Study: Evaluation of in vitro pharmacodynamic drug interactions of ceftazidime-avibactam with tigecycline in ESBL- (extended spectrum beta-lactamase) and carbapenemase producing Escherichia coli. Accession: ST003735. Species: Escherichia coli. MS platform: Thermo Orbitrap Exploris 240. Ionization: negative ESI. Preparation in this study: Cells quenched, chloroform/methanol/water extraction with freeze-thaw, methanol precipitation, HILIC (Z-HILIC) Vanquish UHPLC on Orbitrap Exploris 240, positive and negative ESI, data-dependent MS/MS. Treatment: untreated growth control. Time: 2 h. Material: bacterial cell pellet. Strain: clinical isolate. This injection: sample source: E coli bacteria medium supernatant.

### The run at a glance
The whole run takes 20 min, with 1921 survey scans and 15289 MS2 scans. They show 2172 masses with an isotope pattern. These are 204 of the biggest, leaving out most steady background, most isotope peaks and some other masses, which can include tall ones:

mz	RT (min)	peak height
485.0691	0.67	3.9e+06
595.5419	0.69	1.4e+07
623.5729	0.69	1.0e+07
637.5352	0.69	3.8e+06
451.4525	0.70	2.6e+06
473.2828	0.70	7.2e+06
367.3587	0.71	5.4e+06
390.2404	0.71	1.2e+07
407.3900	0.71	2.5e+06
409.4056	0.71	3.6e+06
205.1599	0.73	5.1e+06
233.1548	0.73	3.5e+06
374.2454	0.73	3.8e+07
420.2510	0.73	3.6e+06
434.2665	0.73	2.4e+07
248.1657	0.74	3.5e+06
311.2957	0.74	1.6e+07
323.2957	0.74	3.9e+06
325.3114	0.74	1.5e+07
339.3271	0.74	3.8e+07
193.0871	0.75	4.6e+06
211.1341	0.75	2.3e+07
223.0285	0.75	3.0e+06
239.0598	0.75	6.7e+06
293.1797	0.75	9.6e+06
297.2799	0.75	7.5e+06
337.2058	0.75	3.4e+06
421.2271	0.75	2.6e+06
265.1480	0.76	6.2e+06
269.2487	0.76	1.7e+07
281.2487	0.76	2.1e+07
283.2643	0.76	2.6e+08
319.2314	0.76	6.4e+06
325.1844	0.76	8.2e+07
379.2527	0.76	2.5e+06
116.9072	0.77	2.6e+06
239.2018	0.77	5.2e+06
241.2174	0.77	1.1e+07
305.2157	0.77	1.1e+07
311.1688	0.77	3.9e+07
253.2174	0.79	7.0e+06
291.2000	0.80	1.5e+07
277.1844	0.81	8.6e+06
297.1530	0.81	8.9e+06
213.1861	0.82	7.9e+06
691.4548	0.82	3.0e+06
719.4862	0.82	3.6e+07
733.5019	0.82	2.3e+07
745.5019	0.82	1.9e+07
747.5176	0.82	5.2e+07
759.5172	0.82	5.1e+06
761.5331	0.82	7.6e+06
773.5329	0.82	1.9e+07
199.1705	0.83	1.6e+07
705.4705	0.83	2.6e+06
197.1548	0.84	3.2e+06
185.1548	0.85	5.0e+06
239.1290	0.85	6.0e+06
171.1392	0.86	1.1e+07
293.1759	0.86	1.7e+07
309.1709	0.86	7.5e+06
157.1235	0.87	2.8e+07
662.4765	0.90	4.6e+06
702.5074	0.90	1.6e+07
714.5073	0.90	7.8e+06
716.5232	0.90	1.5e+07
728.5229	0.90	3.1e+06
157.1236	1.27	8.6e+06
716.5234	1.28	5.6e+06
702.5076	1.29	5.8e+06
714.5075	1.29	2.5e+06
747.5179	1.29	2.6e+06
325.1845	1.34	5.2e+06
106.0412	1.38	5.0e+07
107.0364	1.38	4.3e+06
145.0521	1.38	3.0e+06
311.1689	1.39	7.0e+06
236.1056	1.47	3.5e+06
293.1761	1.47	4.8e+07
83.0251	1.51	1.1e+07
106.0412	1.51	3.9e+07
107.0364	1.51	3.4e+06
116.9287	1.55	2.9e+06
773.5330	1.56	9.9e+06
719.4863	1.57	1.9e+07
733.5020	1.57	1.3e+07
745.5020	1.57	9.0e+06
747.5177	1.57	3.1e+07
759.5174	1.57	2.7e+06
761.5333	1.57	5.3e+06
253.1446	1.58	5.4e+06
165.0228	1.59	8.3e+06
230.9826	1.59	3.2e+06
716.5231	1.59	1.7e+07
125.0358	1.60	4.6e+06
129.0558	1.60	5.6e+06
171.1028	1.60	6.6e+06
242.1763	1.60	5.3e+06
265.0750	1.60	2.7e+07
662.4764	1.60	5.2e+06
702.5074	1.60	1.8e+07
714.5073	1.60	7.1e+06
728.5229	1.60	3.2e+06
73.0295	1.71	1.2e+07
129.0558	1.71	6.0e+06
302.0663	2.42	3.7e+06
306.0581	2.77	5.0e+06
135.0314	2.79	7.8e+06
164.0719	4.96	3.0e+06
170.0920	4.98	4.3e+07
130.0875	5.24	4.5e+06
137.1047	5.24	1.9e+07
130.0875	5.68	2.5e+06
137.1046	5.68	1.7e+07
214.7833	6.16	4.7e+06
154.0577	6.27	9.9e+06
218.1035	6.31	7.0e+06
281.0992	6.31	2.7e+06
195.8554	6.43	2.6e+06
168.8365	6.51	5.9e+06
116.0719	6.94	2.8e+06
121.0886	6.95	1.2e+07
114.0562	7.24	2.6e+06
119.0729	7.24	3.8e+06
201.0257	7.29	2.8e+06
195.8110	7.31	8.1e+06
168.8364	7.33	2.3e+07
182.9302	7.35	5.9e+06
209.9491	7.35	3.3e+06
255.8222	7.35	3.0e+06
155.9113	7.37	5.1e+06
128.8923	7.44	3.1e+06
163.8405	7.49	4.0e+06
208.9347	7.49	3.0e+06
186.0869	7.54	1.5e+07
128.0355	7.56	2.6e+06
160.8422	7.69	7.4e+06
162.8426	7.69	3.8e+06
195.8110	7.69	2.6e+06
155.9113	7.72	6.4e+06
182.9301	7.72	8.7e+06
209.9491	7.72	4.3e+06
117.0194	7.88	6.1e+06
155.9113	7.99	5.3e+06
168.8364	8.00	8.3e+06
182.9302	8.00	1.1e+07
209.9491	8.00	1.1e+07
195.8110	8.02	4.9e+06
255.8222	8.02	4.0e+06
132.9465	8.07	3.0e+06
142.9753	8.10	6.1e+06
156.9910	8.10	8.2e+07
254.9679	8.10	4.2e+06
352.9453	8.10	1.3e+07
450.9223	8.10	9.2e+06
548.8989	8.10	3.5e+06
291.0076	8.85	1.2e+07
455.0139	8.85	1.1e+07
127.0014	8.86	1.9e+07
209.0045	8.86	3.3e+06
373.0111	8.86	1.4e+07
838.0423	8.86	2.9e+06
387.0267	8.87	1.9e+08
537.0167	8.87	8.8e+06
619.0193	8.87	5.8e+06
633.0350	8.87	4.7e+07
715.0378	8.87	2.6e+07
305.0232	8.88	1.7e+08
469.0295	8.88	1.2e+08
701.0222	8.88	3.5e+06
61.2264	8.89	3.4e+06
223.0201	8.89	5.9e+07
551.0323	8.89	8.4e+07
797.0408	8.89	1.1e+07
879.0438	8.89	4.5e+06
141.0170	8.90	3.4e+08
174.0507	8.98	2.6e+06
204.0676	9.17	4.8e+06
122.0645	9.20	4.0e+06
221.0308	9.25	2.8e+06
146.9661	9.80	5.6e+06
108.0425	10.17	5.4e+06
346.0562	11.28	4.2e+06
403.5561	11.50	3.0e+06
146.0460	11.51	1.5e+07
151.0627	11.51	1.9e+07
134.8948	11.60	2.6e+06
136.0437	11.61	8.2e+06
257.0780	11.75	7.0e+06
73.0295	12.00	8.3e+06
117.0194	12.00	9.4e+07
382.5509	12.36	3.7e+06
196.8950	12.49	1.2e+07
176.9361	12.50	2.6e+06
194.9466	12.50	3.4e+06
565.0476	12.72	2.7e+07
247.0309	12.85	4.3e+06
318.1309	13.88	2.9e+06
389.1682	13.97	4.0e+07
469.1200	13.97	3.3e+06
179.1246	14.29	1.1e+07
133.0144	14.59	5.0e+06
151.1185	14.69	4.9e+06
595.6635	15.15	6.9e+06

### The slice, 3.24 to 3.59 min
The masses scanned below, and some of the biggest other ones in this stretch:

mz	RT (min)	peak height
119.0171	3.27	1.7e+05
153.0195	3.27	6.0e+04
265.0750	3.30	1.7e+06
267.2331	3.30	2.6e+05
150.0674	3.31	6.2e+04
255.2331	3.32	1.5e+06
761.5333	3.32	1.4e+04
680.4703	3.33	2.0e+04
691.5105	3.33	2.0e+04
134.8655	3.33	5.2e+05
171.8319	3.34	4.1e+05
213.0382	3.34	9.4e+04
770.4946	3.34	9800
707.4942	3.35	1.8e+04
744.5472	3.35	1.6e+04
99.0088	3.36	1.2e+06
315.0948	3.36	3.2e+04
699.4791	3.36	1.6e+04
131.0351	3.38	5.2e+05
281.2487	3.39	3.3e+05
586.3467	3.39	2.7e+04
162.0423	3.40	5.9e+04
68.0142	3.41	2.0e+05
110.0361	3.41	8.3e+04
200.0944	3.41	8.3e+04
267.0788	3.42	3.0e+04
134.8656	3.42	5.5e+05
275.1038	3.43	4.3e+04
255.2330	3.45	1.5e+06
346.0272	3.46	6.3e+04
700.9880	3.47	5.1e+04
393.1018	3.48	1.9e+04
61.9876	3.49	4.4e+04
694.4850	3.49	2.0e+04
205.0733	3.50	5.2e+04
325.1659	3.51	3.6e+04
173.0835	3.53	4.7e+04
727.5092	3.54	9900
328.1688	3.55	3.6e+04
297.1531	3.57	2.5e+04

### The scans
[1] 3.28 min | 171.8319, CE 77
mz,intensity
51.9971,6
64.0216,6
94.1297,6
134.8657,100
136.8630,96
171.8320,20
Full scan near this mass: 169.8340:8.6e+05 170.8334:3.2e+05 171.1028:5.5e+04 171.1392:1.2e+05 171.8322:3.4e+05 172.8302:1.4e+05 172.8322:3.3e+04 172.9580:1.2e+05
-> Likely inorganic or metal-containing ion. (p = 0.65)

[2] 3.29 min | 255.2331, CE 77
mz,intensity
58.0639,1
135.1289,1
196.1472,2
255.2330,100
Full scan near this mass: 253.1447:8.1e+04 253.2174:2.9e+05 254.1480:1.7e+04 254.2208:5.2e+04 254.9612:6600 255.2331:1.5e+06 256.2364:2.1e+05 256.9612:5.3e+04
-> The ion is C16H31O2-. May be an in-source fragment.

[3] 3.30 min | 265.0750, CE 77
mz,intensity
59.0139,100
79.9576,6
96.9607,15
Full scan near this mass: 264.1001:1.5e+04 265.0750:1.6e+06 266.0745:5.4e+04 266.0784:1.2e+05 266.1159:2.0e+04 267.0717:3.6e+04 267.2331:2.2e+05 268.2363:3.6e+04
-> The ion is C10H17O6S-. This scan alone may not settle the call. (p = 0.90).
Peak assignments: m/z 59.0139 C2H3O2- | m/z 96.9607 HO4S-

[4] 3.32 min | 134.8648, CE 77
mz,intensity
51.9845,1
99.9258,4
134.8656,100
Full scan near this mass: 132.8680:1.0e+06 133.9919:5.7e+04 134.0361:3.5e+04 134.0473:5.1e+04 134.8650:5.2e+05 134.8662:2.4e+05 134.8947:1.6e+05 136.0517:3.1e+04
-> Likely inorganic or metal-containing ion. This scan alone may not settle the call. (p = 0.78)

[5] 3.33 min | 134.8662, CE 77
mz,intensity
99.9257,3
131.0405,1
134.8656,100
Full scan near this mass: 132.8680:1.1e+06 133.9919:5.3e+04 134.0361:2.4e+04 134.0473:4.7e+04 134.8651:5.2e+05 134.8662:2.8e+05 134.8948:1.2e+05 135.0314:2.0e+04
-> Likely inorganic or metal-containing ion. This scan alone may not settle the call. (p = 0.78)

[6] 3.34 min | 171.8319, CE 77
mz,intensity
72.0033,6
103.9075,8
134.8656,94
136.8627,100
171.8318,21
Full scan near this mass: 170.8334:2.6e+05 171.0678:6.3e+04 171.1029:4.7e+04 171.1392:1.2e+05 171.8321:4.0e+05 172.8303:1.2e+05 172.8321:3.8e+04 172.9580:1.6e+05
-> Likely inorganic or metal-containing ion. (p = 0.65)

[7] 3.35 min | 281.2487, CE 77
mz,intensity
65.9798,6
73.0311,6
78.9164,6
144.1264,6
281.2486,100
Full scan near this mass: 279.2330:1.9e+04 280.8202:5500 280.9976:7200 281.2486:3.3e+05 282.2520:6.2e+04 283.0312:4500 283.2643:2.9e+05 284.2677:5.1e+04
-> Tentative composition C18H33O2-. May be an in-source fragment.

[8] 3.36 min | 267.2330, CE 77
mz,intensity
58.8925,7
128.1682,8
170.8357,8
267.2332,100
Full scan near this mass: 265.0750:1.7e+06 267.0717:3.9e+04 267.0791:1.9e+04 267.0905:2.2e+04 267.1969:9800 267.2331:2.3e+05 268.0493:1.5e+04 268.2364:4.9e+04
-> Tentative composition C17H31O2-.

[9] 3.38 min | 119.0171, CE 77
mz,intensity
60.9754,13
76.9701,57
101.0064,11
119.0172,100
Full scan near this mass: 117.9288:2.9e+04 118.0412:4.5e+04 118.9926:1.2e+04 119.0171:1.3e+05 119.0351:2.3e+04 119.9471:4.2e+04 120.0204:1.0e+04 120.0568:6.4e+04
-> Tentative composition C4H7O2S-. (p = 0.51).
Peak assignments: m/z 60.9754 CHOS- loss of C3H6O | m/z 76.9701 CHO2S- loss of C3H6 | m/z 101.0064 C4H5OS- loss of H2O | m/z 119.0172 C4H7O2S- precursor

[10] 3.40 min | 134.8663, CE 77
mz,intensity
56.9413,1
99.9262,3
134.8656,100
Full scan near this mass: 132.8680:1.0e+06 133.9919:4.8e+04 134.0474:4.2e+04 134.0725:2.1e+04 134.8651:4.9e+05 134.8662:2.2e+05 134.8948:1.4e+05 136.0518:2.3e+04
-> Likely inorganic or metal-containing ion. This scan alone may not settle the call. (p = 0.78)

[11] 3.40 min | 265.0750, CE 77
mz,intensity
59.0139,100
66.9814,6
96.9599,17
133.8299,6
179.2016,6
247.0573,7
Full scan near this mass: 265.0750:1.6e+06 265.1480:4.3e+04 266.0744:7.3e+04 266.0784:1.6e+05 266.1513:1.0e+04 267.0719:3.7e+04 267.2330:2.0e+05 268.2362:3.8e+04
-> Tentative composition C10H17O6S-. (p = 0.73).
Peak assignments: m/z 59.0139 C2H3O2- | m/z 96.9599 HO4S-

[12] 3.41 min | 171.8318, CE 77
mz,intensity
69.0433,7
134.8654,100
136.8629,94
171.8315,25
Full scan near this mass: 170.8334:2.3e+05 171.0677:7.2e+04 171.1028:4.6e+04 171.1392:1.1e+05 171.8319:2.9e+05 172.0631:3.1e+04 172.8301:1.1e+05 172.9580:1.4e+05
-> Likely inorganic or metal-containing ion. This scan alone may not settle the call. (p = 0.78)

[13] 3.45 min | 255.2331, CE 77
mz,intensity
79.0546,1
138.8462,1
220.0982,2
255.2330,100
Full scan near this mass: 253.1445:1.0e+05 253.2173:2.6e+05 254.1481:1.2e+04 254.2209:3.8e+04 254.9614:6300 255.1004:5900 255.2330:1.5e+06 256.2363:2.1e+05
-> The ion is C16H31O2-. May be an in-source fragment.

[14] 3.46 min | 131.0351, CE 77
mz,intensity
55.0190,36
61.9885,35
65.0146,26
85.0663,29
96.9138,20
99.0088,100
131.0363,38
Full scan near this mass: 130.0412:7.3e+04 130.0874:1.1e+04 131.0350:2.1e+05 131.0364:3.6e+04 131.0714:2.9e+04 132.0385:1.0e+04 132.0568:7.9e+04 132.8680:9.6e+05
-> The ion is C5H7O4-. This scan alone may not settle the call. (p = 0.97).
Peak assignments: m/z 55.0190 C3H3O- loss of C2H4O3 | m/z 99.0088 C4H3O3- loss of CH4O | m/z 131.0363 C5H7O4- precursor

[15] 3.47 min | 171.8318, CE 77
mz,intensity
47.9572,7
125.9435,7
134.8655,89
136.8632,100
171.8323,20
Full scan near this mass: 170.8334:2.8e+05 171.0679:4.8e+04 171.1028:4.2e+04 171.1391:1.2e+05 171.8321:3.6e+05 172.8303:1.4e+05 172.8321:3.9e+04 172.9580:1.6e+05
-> Likely inorganic or metal-containing ion. This scan alone may not settle the call. (p = 0.78)

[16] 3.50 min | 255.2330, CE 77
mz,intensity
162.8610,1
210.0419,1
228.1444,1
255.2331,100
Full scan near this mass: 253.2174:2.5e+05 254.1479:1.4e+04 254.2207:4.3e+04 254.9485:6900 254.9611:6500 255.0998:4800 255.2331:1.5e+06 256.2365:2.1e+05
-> The ion is C16H31O2-. May be an in-source fragment.

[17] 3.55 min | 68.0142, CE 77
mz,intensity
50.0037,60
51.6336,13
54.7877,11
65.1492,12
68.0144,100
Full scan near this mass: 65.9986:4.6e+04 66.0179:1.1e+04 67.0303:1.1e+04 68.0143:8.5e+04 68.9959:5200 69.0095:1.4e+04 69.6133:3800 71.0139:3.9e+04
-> C3H2NO-; most likely C3H3NO as [M-H]-. No structure assigned. This scan alone may not settle the call. (p = 0.86).
Peak assignments: m/z 50.0037 C3N- loss of H2O | m/z 68.0144 C3H2NO- precursor

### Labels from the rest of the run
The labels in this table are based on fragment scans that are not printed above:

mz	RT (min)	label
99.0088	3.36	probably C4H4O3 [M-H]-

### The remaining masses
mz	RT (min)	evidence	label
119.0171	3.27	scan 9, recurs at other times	tentatively C4H7O2S- (perhaps background, or a peak's tail)
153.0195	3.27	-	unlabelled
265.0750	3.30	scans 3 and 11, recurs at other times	probably C10H17O6S- (perhaps background, or a peak's tail)
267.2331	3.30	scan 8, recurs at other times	tentatively C17H31O2- (perhaps background, or a peak's tail)
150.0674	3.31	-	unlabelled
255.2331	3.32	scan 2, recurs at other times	probably C16H31O2- (perhaps background, or a peak's tail)
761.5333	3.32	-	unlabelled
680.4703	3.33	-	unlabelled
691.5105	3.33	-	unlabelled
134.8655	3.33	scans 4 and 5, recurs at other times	probably an inorganic or metal-containing ion (perhaps background, or a peak's tail)
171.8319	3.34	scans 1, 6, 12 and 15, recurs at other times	probably an inorganic or metal-containing ion (perhaps background, or a peak's tail)
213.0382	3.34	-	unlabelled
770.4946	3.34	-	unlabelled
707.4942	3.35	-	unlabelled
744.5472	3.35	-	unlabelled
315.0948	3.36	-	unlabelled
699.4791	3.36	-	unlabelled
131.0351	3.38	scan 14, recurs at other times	probably C5H7O4- (perhaps background, or a peak's tail)
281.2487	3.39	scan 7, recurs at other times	tentatively C18H33O2- (perhaps background, or a peak's tail)
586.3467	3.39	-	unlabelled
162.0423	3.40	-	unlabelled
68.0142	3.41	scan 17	probably C3H3NO [M-H]-
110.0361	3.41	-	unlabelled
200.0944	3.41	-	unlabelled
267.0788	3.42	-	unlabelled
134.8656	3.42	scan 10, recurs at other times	probably an inorganic or metal-containing ion (perhaps background, or a peak's tail)
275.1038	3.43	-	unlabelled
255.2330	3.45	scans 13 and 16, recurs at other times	probably C16H31O2- (perhaps background, or a peak's tail)
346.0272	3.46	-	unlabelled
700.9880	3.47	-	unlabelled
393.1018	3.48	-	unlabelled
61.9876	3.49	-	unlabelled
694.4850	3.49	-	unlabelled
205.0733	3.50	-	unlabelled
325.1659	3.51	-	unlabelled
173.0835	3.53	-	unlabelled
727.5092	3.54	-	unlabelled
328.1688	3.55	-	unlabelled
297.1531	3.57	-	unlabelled